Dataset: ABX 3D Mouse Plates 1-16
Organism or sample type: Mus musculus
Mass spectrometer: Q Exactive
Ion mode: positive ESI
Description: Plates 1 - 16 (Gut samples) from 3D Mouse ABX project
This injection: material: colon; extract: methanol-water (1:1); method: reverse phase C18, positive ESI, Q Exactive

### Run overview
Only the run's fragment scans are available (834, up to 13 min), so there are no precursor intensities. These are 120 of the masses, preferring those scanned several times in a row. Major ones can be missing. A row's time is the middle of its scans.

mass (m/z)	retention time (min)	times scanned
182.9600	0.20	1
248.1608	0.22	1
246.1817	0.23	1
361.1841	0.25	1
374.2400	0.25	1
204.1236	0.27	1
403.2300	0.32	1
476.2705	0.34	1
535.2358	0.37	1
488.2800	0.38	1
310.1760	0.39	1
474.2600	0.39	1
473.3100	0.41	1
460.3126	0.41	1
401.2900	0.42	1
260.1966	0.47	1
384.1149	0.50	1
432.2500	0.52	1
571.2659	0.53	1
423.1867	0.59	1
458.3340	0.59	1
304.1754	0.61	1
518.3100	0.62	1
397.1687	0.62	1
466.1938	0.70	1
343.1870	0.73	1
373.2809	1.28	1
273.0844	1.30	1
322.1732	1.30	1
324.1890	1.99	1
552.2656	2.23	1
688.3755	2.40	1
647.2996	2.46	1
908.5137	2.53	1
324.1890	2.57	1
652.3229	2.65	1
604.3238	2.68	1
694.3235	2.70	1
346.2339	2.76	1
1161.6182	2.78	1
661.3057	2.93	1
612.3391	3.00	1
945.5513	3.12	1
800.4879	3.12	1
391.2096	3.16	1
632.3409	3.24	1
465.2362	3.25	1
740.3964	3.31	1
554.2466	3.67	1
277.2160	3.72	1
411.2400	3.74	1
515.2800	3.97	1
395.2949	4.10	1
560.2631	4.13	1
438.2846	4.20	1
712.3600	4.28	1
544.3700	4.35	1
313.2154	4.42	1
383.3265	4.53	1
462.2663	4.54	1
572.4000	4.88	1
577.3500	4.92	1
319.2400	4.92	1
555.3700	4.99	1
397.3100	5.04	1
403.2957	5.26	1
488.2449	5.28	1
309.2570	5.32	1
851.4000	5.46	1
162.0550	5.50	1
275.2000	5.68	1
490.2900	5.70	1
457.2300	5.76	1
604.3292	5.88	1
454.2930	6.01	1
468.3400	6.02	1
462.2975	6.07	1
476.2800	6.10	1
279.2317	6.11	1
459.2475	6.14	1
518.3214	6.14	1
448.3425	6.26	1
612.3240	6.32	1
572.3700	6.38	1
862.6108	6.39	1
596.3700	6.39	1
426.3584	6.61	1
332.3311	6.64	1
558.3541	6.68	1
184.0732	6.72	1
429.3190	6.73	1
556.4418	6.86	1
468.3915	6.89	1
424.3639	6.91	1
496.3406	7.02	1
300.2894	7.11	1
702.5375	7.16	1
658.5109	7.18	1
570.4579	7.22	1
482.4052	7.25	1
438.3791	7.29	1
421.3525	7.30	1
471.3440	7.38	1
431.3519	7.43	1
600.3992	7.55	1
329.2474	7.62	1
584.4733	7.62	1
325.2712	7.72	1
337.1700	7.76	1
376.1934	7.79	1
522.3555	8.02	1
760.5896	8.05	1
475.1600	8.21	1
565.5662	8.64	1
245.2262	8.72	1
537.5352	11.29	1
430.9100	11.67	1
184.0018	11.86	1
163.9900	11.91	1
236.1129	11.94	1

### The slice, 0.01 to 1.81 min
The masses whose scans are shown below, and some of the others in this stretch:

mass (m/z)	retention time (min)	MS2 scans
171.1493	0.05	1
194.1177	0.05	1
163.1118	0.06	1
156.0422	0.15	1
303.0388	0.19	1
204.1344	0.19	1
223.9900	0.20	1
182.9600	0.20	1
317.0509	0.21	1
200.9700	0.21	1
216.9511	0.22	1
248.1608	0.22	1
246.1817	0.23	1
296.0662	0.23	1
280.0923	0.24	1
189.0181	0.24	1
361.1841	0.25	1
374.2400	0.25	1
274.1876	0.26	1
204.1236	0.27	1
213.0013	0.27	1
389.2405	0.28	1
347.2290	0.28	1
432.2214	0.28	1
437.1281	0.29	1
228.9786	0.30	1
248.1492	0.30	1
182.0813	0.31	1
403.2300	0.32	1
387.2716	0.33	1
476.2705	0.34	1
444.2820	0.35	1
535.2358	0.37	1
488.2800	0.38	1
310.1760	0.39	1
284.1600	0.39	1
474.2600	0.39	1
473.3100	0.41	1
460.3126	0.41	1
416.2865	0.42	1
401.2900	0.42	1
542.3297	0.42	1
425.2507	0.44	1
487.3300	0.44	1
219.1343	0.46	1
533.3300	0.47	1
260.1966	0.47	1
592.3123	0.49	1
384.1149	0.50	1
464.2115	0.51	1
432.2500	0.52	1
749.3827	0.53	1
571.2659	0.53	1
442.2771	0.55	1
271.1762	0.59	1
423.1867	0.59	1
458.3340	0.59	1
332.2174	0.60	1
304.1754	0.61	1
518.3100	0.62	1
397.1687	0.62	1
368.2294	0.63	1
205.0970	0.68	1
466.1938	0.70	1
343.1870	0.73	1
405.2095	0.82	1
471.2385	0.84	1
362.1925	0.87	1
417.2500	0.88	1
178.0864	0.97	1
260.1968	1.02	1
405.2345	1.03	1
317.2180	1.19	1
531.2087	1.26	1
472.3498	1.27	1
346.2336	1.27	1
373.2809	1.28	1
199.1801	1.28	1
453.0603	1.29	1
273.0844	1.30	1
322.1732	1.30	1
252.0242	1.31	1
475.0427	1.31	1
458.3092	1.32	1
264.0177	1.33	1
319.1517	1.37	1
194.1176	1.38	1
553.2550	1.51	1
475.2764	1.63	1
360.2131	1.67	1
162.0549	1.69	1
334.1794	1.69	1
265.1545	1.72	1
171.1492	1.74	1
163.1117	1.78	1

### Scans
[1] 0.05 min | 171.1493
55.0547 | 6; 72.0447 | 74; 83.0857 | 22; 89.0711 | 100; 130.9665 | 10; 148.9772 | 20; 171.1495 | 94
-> Likely formula C9H18N2O ([M+H]+, ion C9H19N2O+). (p = 0.89).
Candidates for C9H18N2O [M+H]+, with the chance of each: 3-Cyclohexyl-1,1-dimethylurea, CN(C)C(=O)NC1CCCCC1: 0.28 | not listed: 0.72
Fragment ions: m/z 55.0547 C4H7+ (loss of C5H12N2O) | m/z 72.0447 C3H6NO+ (loss of C6H13N) | m/z 83.0857 C6H11+ (loss of C3H8N2O) | m/z 89.0711 C3H9N2O+ (loss of C6H10) | m/z 171.1495 C9H19N2O+ precursor

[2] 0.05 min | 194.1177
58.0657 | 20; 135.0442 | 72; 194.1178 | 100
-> Tentatively (4-carboxyphenyl)methyl-trimethylazanium, C[N+](C)(C)Cc1ccc(C(=O)O)cc1 (C11H16NO2, [M]+). (p = 0.58).
Candidates for C11H16NO2 [M]+, with the chance of each: (4-carboxyphenyl)methyl-trimethylazanium, C[N+](C)(C)Cc1ccc(C(=O)O)cc1: 0.58 | (3-carboxyphenyl)methyl-trimethylazanium, C[N+](C)(C)Cc1cccc(C(=O)O)c1: 0.06 | not listed: 0.36
Fragment ions: m/z 58.0657 C3H8N+ (loss of C8H8O2) | m/z 135.0442 C8H7O2+ (loss of C3H9N) | m/z 194.1178 C11H16NO2+ precursor

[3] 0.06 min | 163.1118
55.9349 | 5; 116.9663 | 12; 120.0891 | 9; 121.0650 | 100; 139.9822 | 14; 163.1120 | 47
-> Likely formula C11H14O ([M+H]+, ion C11H15O+). (p = 0.89).
Candidates for C11H14O [M+H]+, with the chance of each: 4'-Isopropylacetophenone, CC(=O)c1ccc(C(C)C)cc1: 0.44 | not listed: 0.56
Fragment ions: m/z 121.0650 C8H9O+ (loss of C3H6) | m/z 163.1120 C11H15O+ precursor

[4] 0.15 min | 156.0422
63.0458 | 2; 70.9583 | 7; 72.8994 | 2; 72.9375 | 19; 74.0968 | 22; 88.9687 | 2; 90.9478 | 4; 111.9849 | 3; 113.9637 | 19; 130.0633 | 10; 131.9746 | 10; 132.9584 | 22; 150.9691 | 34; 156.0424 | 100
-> Likely inorganic or metal-containing ion. This scan alone may not settle the call. (p = 0.78)

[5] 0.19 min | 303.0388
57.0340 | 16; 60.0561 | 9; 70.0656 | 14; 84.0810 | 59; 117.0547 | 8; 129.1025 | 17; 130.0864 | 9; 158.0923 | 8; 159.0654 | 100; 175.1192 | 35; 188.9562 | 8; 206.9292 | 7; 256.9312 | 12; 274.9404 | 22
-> Likely inorganic or metal-containing ion. This scan alone may not settle the call. (p = 0.78)

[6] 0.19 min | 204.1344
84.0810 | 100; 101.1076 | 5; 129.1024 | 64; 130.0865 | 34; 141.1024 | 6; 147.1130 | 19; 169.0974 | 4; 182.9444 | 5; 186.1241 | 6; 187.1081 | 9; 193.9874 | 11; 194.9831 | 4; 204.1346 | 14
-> Likely GK dipeptide, NCCCCC(NC(=O)CN)C(=O)O or a close isomer (C8H17N3O3, [M+H]+). (p = 0.74). Class: Carboxylic acids and derivatives.
Fragment ions: m/z 84.0810 C5H10N+ (loss of C3H8N2O3) | m/z 101.1076 C5H13N2+ (loss of C3H5NO3) | m/z 129.1024 C6H13N2O+ (loss of C2H5NO2) | m/z 130.0865 C6H12NO2+ (loss of C2H6N2O) | m/z 141.1024 C7H13N2O+ (loss of CH5NO2) | m/z 147.1130 C6H15N2O2+ (loss of C2H3NO) | m/z 169.0974 C8H13N2O2+ (loss of H2O + NH3) | m/z 186.1241 C8H16N3O2+ (loss of H2O) | m/z 187.1081 C8H15N2O3+ (loss of NH3) | m/z 204.1346 C8H18N3O3+ precursor

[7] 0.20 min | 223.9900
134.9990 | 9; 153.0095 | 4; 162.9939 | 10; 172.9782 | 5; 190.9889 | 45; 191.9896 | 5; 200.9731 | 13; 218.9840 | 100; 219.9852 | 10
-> Likely metal adduct ion. (p = 0.58)

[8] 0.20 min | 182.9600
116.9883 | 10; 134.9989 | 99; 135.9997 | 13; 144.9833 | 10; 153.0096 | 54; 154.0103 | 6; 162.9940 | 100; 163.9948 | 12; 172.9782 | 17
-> Probably not a sample metabolite as such: calcium adduct ion, CaC6H2NO2Na+. (p = 0.59)

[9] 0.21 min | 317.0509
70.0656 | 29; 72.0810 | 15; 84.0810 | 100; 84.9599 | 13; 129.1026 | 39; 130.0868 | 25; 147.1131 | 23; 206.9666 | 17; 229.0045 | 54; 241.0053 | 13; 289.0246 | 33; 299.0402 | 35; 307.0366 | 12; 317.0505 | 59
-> Losses from the precursor: H2O to 299.0402. Fragments with one fitting formula: 84.0810 C5H10N+, 72.0810 C4H10N+, 70.0656 C4H8N+. No confident formula. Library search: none.

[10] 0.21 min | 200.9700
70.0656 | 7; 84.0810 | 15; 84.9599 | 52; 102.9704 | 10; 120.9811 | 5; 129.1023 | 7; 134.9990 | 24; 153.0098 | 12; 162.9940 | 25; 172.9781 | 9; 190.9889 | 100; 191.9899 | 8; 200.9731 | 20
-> No confident formula. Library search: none.

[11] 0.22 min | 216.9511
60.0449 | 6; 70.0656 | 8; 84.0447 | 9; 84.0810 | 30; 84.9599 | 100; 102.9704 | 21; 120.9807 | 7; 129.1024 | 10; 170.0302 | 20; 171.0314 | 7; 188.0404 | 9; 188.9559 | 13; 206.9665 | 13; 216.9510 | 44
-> Likely inorganic or metal-containing ion. This scan alone may not settle the call. (p = 0.78)

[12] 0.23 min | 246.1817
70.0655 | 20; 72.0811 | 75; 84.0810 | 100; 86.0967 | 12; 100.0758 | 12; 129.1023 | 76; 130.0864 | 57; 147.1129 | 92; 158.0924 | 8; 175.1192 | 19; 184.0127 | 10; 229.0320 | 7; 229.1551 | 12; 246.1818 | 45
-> Tentatively Valyllysine, CC(C)C(N)C(=O)NC(CCCCN)C(=O)O or a related isomer (C11H23N3O3, [M+H]+). (p = 0.59). Class: Carboxylic acids and derivatives.
Fragment ions: m/z 70.0655 C4H8N+ (loss of C7H16N2O3) | m/z 72.0811 C4H10N+ (loss of C7H14N2O3) | m/z 84.0810 C5H10N+ (loss of C6H14N2O3) | m/z 86.0967 C5H12N+ (loss of C6H12N2O3) | m/z 100.0758 C5H10NO+ (loss of C6H14N2O2) | m/z 129.1023 C6H13N2O+ (loss of C5H11NO2) | m/z 130.0864 C6H12NO2+ (loss of C5H12N2O) | m/z 147.1129 C6H15N2O2+ (loss of C5H9NO) | m/z 158.0924 C6H12N3O2+ (loss of C5H12O) | m/z 229.1551 C11H21N2O3+ (loss of NH3) | m/z 246.1818 C11H24N3O3+ precursor

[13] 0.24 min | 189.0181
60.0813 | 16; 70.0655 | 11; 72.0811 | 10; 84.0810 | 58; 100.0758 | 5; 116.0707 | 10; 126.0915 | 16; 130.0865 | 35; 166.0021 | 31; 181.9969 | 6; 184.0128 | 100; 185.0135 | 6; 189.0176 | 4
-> No confident formula. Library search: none.

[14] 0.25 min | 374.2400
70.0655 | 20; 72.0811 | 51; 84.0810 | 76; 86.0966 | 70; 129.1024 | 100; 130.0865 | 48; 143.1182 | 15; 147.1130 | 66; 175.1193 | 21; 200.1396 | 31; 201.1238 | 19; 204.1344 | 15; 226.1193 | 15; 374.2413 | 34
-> Tentatively asparagylleucyllysine, CC(C)CC(NC(=O)C(N)CC(N)=O)C(=O)NC(CCCCN)C(=O)O or a related isomer (C16H31N5O5, [M+H]+). (p = 0.52). Class: Polypeptides.
Candidates for C16H31N5O5 [M+H]+, with the chance of each: asparagylleucyllysine, CC(C)CC(NC(=O)C(N)CC(N)=O)C(=O)NC(CCCCN)C(=O)O: 0.21 | asparagylisoleucyllysine, CCC(C)C(NC(=O)C(N)CC(N)=O)C(=O)NC(CCCCN)C(=O)O: 0.07 | not listed: 0.72
Fragment ions: m/z 70.0655 C4H8N+ | m/z 72.0811 C4H10N+ | m/z 84.0810 C5H10N+ | m/z 86.0966 C5H12N+ | m/z 129.1024 C6H13N2O+ | m/z 130.0865 C6H12NO2+ | m/z 143.1182 C7H15N2O+ | m/z 147.1130 C6H15N2O2+ | m/z 175.1193 C6H15N4O2+ (loss of C10H17NO3) | m/z 200.1396 C9H18N3O2+ (loss of C7H14N2O3) | m/z 201.1238 C9H17N2O3+ (loss of C7H15N3O2) | m/z 204.1344 C8H18N3O3+ (loss of C8H14N2O2) | m/z 226.1193 C10H16N3O3+ (loss of C6H16N2O2) | m/z 374.2413 C16H32N5O5+ precursor

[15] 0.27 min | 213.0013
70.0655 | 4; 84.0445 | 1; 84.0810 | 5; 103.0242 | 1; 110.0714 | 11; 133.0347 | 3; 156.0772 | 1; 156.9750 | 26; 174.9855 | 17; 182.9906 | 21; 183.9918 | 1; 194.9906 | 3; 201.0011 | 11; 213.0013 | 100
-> Losses from the precursor: H2O to 194.9906, CH2O to 182.9906, HPO3 to 133.0347. No confident formula. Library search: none.

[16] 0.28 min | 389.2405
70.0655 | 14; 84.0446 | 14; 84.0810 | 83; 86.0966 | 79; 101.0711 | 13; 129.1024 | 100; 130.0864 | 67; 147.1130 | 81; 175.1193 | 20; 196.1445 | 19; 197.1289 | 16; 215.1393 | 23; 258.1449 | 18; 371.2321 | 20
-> Tentatively glutamylleucyllysine, CC(C)CC(NC(=O)C(N)CCC(=O)O)C(=O)NC(CCCCN)C(=O)O or a related isomer (C17H32N4O6, [M+H]+). (p = 0.52). Class: Polypeptides.
Candidates for C17H32N4O6 [M+H]+, with the chance of each: glutamylleucyllysine, CC(C)CC(NC(=O)C(N)CCC(=O)O)C(=O)NC(CCCCN)C(=O)O: 0.21 | leucylglutamyllysine, CC(C)CC(N)C(=O)NC(CCC(=O)O)C(=O)NC(CCCCN)C(=O)O: 0.09 | glutamylisoleucyllysine, CCC(C)C(NC(=O)C(N)CCC(=O)O)C(=O)NC(CCCCN)C(=O)O: 0.06 | IEK, CCC(C)C(N)C(=O)NC(CCC(=O)O)C(=O)NC(CCCCN)C(=O)O: 0.04 | not listed: 0.60
Fragment ions: m/z 70.0655 C4H8N+ | m/z 84.0446 C4H6NO+ | m/z 84.0810 C5H10N+ | m/z 86.0966 C5H12N+ | m/z 101.0711 C4H9N2O+ | m/z 129.1024 C6H13N2O+ | m/z 130.0864 C6H12NO2+ | m/z 147.1130 C6H15N2O2+ | m/z 175.1193 C6H15N4O2+ | m/z 196.1445 C10H18N3O+ (loss of C7H15NO5) | m/z 197.1289 C10H17N2O2+ (loss of C7H16N2O4) | m/z 215.1393 C10H19N2O3+ (loss of C7H14N2O3) | m/z 258.1449 C11H20N3O4+ (loss of C6H13NO2)

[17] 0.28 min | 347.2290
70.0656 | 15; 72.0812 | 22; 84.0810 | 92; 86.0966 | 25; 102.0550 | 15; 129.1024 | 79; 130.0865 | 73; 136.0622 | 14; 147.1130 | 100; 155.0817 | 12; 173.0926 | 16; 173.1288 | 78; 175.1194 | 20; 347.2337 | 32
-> Likely formula C15H30N4O5 ([M+H]+, ion C15H31N4O5+). (p = 0.99). Class: Polypeptides.
Candidates for C15H30N4O5 [M+H]+, with the chance of each: isoleucylseryllysine, CCC(C)C(N)C(=O)NC(CO)C(=O)NC(CCCCN)C(=O)O: 0.13 | Leu-Ser-Lys, CC(C)CC(N)C(=O)NC(CO)C(=O)NC(CCCCN)C(=O)O: 0.09 | serylisoleucyllysine, CCC(C)C(NC(=O)C(N)CO)C(=O)NC(CCCCN)C(=O)O: 0.06 | serylleucyllysine, CC(C)CC(NC(=O)C(N)CO)C(=O)NC(CCCCN)C(=O)O: 0.05 | not listed: 0.67
Fragment ions: m/z 70.0656 C4H8N+ | m/z 72.0812 C4H10N+ | m/z 84.0810 C5H10N+ | m/z 86.0966 C5H12N+ | m/z 102.0550 C4H8NO2+ | m/z 129.1024 C6H13N2O+ | m/z 130.0865 C6H12NO2+ | m/z 147.1130 C6H15N2O2+ | m/z 155.0817 C7H11N2O2+ (loss of C8H20N2O3) | m/z 173.0926 C7H13N2O3+ (loss of C8H18N2O2) | m/z 173.1288 C8H17N2O2+ (loss of C7H14N2O3) | m/z 175.1194 C6H15N4O2+ (loss of C9H16O3)

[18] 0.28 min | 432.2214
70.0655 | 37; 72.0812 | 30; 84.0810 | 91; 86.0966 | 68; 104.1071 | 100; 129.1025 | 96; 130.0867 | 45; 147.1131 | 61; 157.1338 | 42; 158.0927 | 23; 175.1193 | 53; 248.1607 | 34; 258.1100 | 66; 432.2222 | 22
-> Fragments with one fitting formula: 158.0927 C6H12N3O2+, 157.1338 C8H17N2O+, 147.1131 C6H15N2O2+, 130.0867 C6H12NO2+, 129.1025 C6H13N2O+, 104.1071 C5H14NO+, 86.0966 C5H12N+, 84.0810 C5H10N+, 72.0812 C4H10N+, 70.0655 C4H8N+. No confident formula. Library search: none.

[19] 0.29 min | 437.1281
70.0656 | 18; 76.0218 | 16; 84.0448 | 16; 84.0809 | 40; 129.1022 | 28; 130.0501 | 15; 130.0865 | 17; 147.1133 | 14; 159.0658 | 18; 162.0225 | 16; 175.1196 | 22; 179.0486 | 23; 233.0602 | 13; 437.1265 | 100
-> Fragments with one fitting formula: 147.1133 C6H15N2O2+, 130.0865 C6H12NO2+, 130.0501 C5H8NO3+, 129.1022 C6H13N2O+, 84.0809 C5H10N+, 84.0448 C4H6NO+, 70.0656 C4H8N+. Ranked ion formulas (unconfirmed): C22H21N4O4S+ 0.36. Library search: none.

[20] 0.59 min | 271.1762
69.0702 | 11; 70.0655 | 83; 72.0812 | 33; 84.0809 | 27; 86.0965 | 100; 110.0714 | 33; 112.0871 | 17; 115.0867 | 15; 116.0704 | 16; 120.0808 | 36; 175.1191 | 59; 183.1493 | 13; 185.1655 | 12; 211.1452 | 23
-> Tentative composition C12H23N4O3+. (p = 0.53).
Candidates for C12H22N4O3 [M+H]+, with the chance of each: CCCC=CC(=O)NC(CCCNC(=N)N)C(=O)O (in silico): 0.11 | not listed: 0.89
Fragment ions: m/z 69.0702 C5H9+ | m/z 70.0655 C4H8N+ | m/z 72.0812 C4H10N+ (loss of C8H13N3O3) | m/z 84.0809 C5H10N+ (loss of C7H13N3O3) | m/z 86.0965 C5H12N+ (loss of C7H11N3O3) | m/z 110.0714 C5H8N3+ (loss of C7H15NO3) | m/z 112.0871 C5H10N3+ (loss of C7H13NO3) | m/z 115.0867 C5H11N2O+ (loss of C7H12N2O2) | m/z 116.0704 C5H10NO2+ (loss of C7H13N3O) | m/z 120.0808 C8H10N+ (loss of C4H13N3O3) | m/z 175.1191 C6H15N4O2+ (loss of C6H8O) | m/z 183.1493 C10H19N2O+ (loss of C2H4N2O2) | m/z 185.1655 C10H21N2O+ (loss of C2H2N2O2) | m/z 211.1452 C11H19N2O2+ (loss of CH4N2O)

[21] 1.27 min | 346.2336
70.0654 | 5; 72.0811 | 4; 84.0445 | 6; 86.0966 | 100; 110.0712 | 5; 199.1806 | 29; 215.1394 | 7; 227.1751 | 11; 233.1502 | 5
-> Tentatively Leu-Leu-Thr, CC(C)CC(N)C(=O)NC(CC(C)C)C(=O)NC(C(=O)O)C(C)O or a related isomer (C16H31N3O5, [M+H]+). (p = 0.50).
Fragment ions: m/z 70.0654 C4H8N+ | m/z 72.0811 C4H10N+ | m/z 84.0445 C4H6NO+ | m/z 86.0966 C5H12N+ | m/z 110.0712 C5H8N3+ | m/z 199.1806 C11H23N2O+ (loss of C5H9NO4) | m/z 215.1394 C10H19N2O3+ (loss of C6H13NO2) | m/z 227.1751 C12H23N2O2+ (loss of C4H9NO3) | m/z 233.1502 C10H21N2O4+ (loss of C6H11NO)

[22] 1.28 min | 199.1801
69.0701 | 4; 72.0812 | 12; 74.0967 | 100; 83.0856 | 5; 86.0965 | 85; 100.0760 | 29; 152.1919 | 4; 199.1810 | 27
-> Likely formula C11H22N2O ([M+H]+, ion C11H23N2O+). (p = 0.88). Class: Organic carbonic acids and derivatives.
Candidates for C11H22N2O [M+H]+, with the chance of each: 3-cyclohexyl-1,1-diethylurea, CCN(CC)C(=O)NC1CCCCC1: 0.20 | not listed: 0.80
Fragment ions: m/z 69.0701 C5H9+ (loss of C6H14N2O) | m/z 72.0812 C4H10N+ (loss of C7H13NO) | m/z 74.0967 C4H12N+ (loss of C7H11NO) | m/z 83.0856 C6H11+ (loss of C5H12N2O) | m/z 86.0965 C5H12N+ (loss of C6H11NO) | m/z 100.0760 C5H10NO+ (loss of C6H13N) | m/z 199.1810 C11H23N2O+ precursor

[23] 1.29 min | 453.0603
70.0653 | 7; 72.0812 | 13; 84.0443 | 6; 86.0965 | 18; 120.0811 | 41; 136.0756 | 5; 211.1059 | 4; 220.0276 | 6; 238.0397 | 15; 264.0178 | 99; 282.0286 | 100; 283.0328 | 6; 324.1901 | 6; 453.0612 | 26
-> Ranked ion formulas (unconfirmed): C18H17N2O10S+ 0.71. Top candidate: [M+H]+ of C18H16N2O10S. Under C18H17N2O10S+: peaks explained: 282.0286 C8H12NO8S+, 264.0178 C8H10NO7S+, 220.0276 C7H10NO5S+, 136.0756 C8H10NO+, 120.0811 C8H10N+, 84.0443 C4H6NO+, 72.0812 C4H10N+, 70.0653 C4H8N+. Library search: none.

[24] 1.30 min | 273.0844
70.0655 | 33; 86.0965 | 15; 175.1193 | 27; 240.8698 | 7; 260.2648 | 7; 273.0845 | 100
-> Tentative composition C12H14N2NaO4+.

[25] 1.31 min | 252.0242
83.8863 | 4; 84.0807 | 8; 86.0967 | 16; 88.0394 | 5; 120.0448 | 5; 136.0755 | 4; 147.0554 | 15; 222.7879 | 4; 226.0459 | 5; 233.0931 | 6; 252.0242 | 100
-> Fragments with one fitting formula: 88.0394 C3H6NO2+. No confident formula. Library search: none.

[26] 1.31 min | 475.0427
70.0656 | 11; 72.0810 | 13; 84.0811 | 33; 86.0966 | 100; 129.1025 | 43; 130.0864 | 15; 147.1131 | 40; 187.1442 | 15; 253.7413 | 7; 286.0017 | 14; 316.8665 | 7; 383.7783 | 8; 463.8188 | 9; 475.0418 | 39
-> Fragments with one fitting formula: 147.1131 C6H15N2O2+, 130.0864 C6H12NO2+, 129.1025 C6H13N2O+, 86.0966 C5H12N+, 84.0811 C5H10N+, 72.0810 C4H10N+, 70.0656 C4H8N+. Ranked ion formulas (unconfirmed): C13H20N2O13PS+ 0.37. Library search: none.

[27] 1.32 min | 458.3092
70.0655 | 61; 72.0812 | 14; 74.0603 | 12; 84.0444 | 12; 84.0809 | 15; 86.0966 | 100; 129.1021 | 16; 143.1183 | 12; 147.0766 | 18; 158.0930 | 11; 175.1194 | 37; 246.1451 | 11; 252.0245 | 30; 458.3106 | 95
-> Likely formula C20H39N7O5 ([M+H]+, ion C20H40N7O5+). This scan alone may not settle the call. (p = 0.87).
Fragment ions: m/z 70.0655 C4H8N+ | m/z 72.0812 C4H10N+ | m/z 74.0603 C3H8NO+ | m/z 84.0444 C4H6NO+ | m/z 84.0809 C5H10N+ | m/z 86.0966 C5H12N+ | m/z 129.1021 C6H13N2O+ | m/z 143.1183 C7H15N2O+ | m/z 147.0766 C5H11N2O3+ | m/z 158.0930 C6H12N3O2+ | m/z 175.1194 C6H15N4O2+ | m/z 246.1451 C10H20N3O4+ | m/z 458.3106 C20H40N7O5+ precursor

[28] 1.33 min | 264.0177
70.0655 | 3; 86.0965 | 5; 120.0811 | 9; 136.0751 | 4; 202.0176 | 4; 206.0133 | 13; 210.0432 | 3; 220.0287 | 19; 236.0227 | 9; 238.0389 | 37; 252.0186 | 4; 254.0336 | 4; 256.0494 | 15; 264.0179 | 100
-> Losses from the precursor: CO to 236.0227, CO2 to 220.0287. Fragments with one fitting formula: 70.0655 C4H8N+. No confident formula. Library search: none.

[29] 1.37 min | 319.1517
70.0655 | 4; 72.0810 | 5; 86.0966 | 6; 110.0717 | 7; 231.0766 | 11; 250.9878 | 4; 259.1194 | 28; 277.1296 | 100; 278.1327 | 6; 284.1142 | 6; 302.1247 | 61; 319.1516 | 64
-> Tentative composition C14H19N6O3+. (p = 0.77).
Fragment ions: m/z 70.0655 C4H8N+ | m/z 72.0810 C4H10N+ | m/z 86.0966 C5H12N+ | m/z 110.0717 C5H8N3+ | m/z 231.0766 C12H11N2O3+ (loss of C2H8N4) | m/z 259.1194 C13H15N4O2+ (loss of CH4N2O) | m/z 277.1296 C13H17N4O3+ (loss of CH2N2) | m/z 284.1142 C14H14N5O2+ (loss of H2O + NH3) | m/z 302.1247 C14H16N5O3+ (loss of NH3) | m/z 319.1516 C14H19N6O3+ precursor

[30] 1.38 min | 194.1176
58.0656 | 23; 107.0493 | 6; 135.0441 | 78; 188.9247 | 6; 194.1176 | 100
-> Tentatively (4-carboxyphenyl)methyl-trimethylazanium, C[N+](C)(C)Cc1ccc(C(=O)O)cc1 (C11H16NO2, [M]+). (p = 0.58).
Candidates for C11H16NO2 [M]+, with the chance of each: (4-carboxyphenyl)methyl-trimethylazanium, C[N+](C)(C)Cc1ccc(C(=O)O)cc1: 0.58 | (3-carboxyphenyl)methyl-trimethylazanium, C[N+](C)(C)Cc1cccc(C(=O)O)c1: 0.06 | not listed: 0.36
Fragment ions: m/z 58.0656 C3H8N+ (loss of C8H8O2) | m/z 107.0493 C7H7O+ (loss of C4H9NO) | m/z 135.0441 C8H7O2+ (loss of C3H9N) | m/z 194.1176 C11H16NO2+ precursor

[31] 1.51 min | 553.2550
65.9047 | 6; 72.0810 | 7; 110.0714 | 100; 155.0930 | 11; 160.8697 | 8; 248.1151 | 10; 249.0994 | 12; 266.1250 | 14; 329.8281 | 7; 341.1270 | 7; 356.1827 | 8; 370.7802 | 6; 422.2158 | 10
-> Tentative composition C23H37N8O6S+. (p = 0.83).
Fragment ions: m/z 72.0810 C4H10N+ | m/z 110.0714 C5H8N3+ | m/z 155.0930 C6H11N4O+ | m/z 248.1151 C11H14N5O2+ | m/z 249.0994 C11H13N4O3+ | m/z 266.1250 C11H16N5O3+ | m/z 422.2158 C18H28N7O5+ (loss of C5H9NOS)

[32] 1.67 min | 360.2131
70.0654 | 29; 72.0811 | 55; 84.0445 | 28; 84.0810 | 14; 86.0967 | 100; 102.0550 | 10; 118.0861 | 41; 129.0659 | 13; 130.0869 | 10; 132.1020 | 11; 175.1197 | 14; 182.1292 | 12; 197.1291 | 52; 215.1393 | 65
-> Tentatively Glu-Ile-Val, CCC(C)C(NC(=O)C(N)CCC(=O)O)C(=O)NC(C(=O)O)C(C)C or a related isomer (C16H29N3O6, [M+H]+). (p = 0.51). Class: Polypeptides.
Candidates for C16H29N3O6 [M+H]+, with the chance of each: Glu-Ile-Val, CCC(C)C(NC(=O)C(N)CCC(=O)O)C(=O)NC(C(=O)O)C(C)C: 0.34 | Glu-Leu-Val, CC(C)CC(NC(=O)C(N)CCC(=O)O)C(=O)NC(C(=O)O)C(C)C: 0.09 | not listed: 0.57
Fragment ions: m/z 70.0654 C4H8N+ | m/z 72.0811 C4H10N+ | m/z 84.0445 C4H6NO+ | m/z 84.0810 C5H10N+ | m/z 86.0967 C5H12N+ | m/z 102.0550 C4H8NO2+ | m/z 118.0861 C5H12NO2+ | m/z 129.0659 C5H9N2O2+ | m/z 130.0869 C6H12NO2+ | m/z 132.1020 C6H14NO2+ | m/z 182.1292 C9H16N3O+ (loss of C7H14O5) | m/z 197.1291 C10H17N2O2+ (loss of C6H13NO4) | m/z 215.1393 C10H19N2O3+ (loss of C6H11NO3)

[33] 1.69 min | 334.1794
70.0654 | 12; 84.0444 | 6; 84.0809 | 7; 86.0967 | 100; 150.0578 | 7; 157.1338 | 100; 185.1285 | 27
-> Tentatively Ala-Leu-Met, CSCCC(NC(=O)C(CC(C)C)NC(=O)C(C)N)C(=O)O or a related isomer (C14H27N3O4S, [M+H]+). (p = 0.51).
Candidates for C14H27N3O4S [M+H]+, with the chance of each: Ala-Leu-Met, CSCCC(NC(=O)C(CC(C)C)NC(=O)C(C)N)C(=O)O: 0.20 | Ala-Ile-Met, CCC(C)C(NC(=O)C(C)N)C(=O)NC(CCSC)C(=O)O: 0.12 | not listed: 0.68
Fragment ions: m/z 70.0654 C4H8N+ | m/z 84.0444 C4H6NO+ | m/z 84.0809 C5H10N+ | m/z 86.0967 C5H12N+ | m/z 150.0578 C5H12NO2S+ (loss of C9H16N2O2) | m/z 157.1338 C8H17N2O+ (loss of C6H11NO3S) | m/z 185.1285 C9H17N2O2+ (loss of C5H11NO2S)

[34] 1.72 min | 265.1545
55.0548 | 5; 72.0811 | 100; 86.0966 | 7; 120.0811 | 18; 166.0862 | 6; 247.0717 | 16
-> Likely Valylphenylalanine, CC(C)C(N)C(=O)NC(Cc1ccccc1)C(=O)O or a close isomer (C14H20N2O3, [M+H]+). (p = 0.75). Class: Carboxylic acids and derivatives.
Fragment ions: m/z 55.0548 C4H7+ | m/z 72.0811 C4H10N+ (loss of C10H11NO3) | m/z 86.0966 C5H12N+ (loss of C9H9NO3) | m/z 120.0811 C8H10N+ (loss of C6H11NO3) | m/z 166.0862 C9H12NO2+ (loss of C5H9NO)

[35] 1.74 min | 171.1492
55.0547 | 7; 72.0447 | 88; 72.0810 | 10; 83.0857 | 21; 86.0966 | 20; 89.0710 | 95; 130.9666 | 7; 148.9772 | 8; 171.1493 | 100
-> Likely formula C9H18N2O ([M+H]+, ion C9H19N2O+). (p = 0.89).
Candidates for C9H18N2O [M+H]+, with the chance of each: 3-Cyclohexyl-1,1-dimethylurea, CN(C)C(=O)NC1CCCCC1: 0.28 | not listed: 0.72
Fragment ions: m/z 55.0547 C4H7+ (loss of C5H12N2O) | m/z 72.0447 C3H6NO+ (loss of C6H13N) | m/z 72.0810 C4H10N+ (loss of C5H9NO) | m/z 83.0857 C6H11+ (loss of C3H8N2O) | m/z 86.0966 C5H12N+ (loss of C4H7NO) | m/z 89.0710 C3H9N2O+ (loss of C6H10) | m/z 171.1493 C9H19N2O+ precursor

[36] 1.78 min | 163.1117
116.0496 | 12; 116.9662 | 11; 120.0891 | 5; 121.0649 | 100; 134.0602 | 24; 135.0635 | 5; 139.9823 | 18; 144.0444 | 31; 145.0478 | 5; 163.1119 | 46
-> Likely formula C11H14O ([M+H]+, ion C11H15O+). (p = 0.83).
Candidates for C11H14O [M+H]+, with the chance of each: 4'-Isopropylacetophenone, CC(=O)c1ccc(C(C)C)cc1: 0.44 | not listed: 0.56
Fragment ions: m/z 121.0649 C8H9O+ (loss of C3H6) | m/z 163.1119 C11H15O+ precursor

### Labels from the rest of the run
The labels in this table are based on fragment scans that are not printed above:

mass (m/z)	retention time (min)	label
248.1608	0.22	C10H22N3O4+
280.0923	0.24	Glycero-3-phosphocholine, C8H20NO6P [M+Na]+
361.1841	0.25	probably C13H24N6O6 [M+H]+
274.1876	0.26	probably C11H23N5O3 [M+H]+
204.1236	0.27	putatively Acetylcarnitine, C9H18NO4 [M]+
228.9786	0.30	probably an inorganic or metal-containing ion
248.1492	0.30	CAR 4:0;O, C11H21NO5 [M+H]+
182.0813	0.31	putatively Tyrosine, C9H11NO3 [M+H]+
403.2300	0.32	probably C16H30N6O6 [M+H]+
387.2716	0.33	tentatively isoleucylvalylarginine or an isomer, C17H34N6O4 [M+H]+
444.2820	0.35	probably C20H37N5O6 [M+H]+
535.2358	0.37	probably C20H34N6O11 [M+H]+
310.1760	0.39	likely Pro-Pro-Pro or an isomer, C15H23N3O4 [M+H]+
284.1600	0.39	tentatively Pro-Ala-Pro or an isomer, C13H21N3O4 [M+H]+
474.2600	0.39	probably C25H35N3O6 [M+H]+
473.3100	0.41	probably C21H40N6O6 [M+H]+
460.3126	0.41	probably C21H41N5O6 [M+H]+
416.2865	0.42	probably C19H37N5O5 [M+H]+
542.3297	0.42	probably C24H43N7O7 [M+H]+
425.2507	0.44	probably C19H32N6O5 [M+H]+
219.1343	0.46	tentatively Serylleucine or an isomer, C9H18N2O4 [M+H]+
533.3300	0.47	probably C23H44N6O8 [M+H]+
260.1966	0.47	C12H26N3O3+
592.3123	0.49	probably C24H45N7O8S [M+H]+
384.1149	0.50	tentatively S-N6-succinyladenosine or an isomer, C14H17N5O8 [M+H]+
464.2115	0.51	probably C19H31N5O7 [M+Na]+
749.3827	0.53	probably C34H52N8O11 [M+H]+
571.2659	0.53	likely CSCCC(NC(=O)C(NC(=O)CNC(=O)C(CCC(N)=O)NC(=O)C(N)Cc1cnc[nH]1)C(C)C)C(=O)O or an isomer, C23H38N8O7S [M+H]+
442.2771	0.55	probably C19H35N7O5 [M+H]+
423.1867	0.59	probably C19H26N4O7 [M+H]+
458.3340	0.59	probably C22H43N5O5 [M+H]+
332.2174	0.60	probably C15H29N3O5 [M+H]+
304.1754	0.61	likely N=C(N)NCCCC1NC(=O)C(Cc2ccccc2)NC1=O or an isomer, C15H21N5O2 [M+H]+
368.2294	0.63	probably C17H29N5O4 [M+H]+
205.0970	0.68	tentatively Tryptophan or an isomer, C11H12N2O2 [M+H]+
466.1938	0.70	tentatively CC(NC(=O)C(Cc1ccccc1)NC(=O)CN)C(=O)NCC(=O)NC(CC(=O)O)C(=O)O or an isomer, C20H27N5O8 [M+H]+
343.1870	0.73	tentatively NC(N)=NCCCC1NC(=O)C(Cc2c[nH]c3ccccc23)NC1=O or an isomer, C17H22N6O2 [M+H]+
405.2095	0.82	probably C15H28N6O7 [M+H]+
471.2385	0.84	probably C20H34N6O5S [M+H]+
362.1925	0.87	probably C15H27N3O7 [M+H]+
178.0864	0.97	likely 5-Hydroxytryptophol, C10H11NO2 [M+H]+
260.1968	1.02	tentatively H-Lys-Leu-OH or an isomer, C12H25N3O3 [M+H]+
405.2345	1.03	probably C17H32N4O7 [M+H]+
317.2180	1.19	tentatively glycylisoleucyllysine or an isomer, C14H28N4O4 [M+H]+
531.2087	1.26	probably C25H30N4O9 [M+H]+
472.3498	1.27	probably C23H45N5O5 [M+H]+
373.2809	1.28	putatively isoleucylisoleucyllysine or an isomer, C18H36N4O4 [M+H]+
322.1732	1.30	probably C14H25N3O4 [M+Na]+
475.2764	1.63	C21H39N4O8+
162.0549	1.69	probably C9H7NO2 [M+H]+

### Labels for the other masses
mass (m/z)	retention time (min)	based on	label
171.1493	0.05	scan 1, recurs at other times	probably C9H18N2O [M+H]+ (perhaps background, or a peak's tail)
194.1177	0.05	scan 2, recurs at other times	tentatively (4-carboxyphenyl)methyl-trimethylazanium, C11H16NO2 [M]+, usually a lab contaminant (perhaps background, or a peak's tail)
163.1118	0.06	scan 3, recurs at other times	probably C11H14O [M+H]+ (perhaps background, or a peak's tail)
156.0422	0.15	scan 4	probably an inorganic or metal-containing ion
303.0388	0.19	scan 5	probably an inorganic or metal-containing ion
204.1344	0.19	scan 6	likely GK dipeptide or an isomer, C8H17N3O3 [M+H]+
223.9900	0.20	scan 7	probably a metal adduct ion
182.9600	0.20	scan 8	probably a calcium adduct ion
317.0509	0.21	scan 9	unlabelled
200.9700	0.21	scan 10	unlabelled
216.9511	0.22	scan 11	probably an inorganic or metal-containing ion
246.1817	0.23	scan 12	tentatively Valyllysine or an isomer, C11H23N3O3 [M+H]+
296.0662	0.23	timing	probably [M+K]+ of the molecule that gives 280.0923 (Glycero-3-phosphocholine)
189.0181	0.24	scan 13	unlabelled
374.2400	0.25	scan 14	tentatively asparagylleucyllysine or an isomer, C16H31N5O5 [M+H]+
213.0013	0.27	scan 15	unlabelled
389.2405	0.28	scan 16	tentatively glutamylleucyllysine or an isomer, C17H32N4O6 [M+H]+
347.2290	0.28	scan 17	probably C15H30N4O5 [M+H]+
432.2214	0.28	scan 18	unlabelled
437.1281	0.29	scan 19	unlabelled
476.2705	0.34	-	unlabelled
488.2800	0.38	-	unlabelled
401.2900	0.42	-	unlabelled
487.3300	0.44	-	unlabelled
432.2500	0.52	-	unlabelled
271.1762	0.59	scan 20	tentatively C12H23N4O3+
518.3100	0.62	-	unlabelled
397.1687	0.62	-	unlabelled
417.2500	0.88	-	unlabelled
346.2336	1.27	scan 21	tentatively Leu-Leu-Thr or an isomer, C16H31N3O5 [M+H]+
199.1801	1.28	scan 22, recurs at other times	probably C11H22N2O [M+H]+ (perhaps background, or a peak's tail)
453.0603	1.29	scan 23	unlabelled
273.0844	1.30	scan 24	tentatively C12H14N2NaO4+
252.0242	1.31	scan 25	unlabelled
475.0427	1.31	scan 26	unlabelled
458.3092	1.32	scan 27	probably C20H39N7O5 [M+H]+
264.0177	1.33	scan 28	unlabelled
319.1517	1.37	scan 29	tentatively C14H19N6O3+
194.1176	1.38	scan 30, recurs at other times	tentatively (4-carboxyphenyl)methyl-trimethylazanium, C11H16NO2 [M]+, usually a lab contaminant (perhaps background, or a peak's tail)
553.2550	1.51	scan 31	tentatively C23H37N8O6S+
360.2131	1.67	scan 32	tentatively Glu-Ile-Val or an isomer, C16H29N3O6 [M+H]+
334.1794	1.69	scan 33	tentatively Ala-Leu-Met or an isomer, C14H27N3O4S [M+H]+
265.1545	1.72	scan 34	likely Valylphenylalanine or an isomer, C14H20N2O3 [M+H]+
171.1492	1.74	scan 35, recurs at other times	probably C9H18N2O [M+H]+ (perhaps background, or a peak's tail)
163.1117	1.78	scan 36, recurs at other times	probably C11H14O [M+H]+ (perhaps background, or a peak's tail)

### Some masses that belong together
- At 0.24 min, 2 masses probably come from one molecule, Glycero-3-phosphocholine (C8H20NO6P): 280.0923 [M+Na]+ and 296.0662 [M+K]+.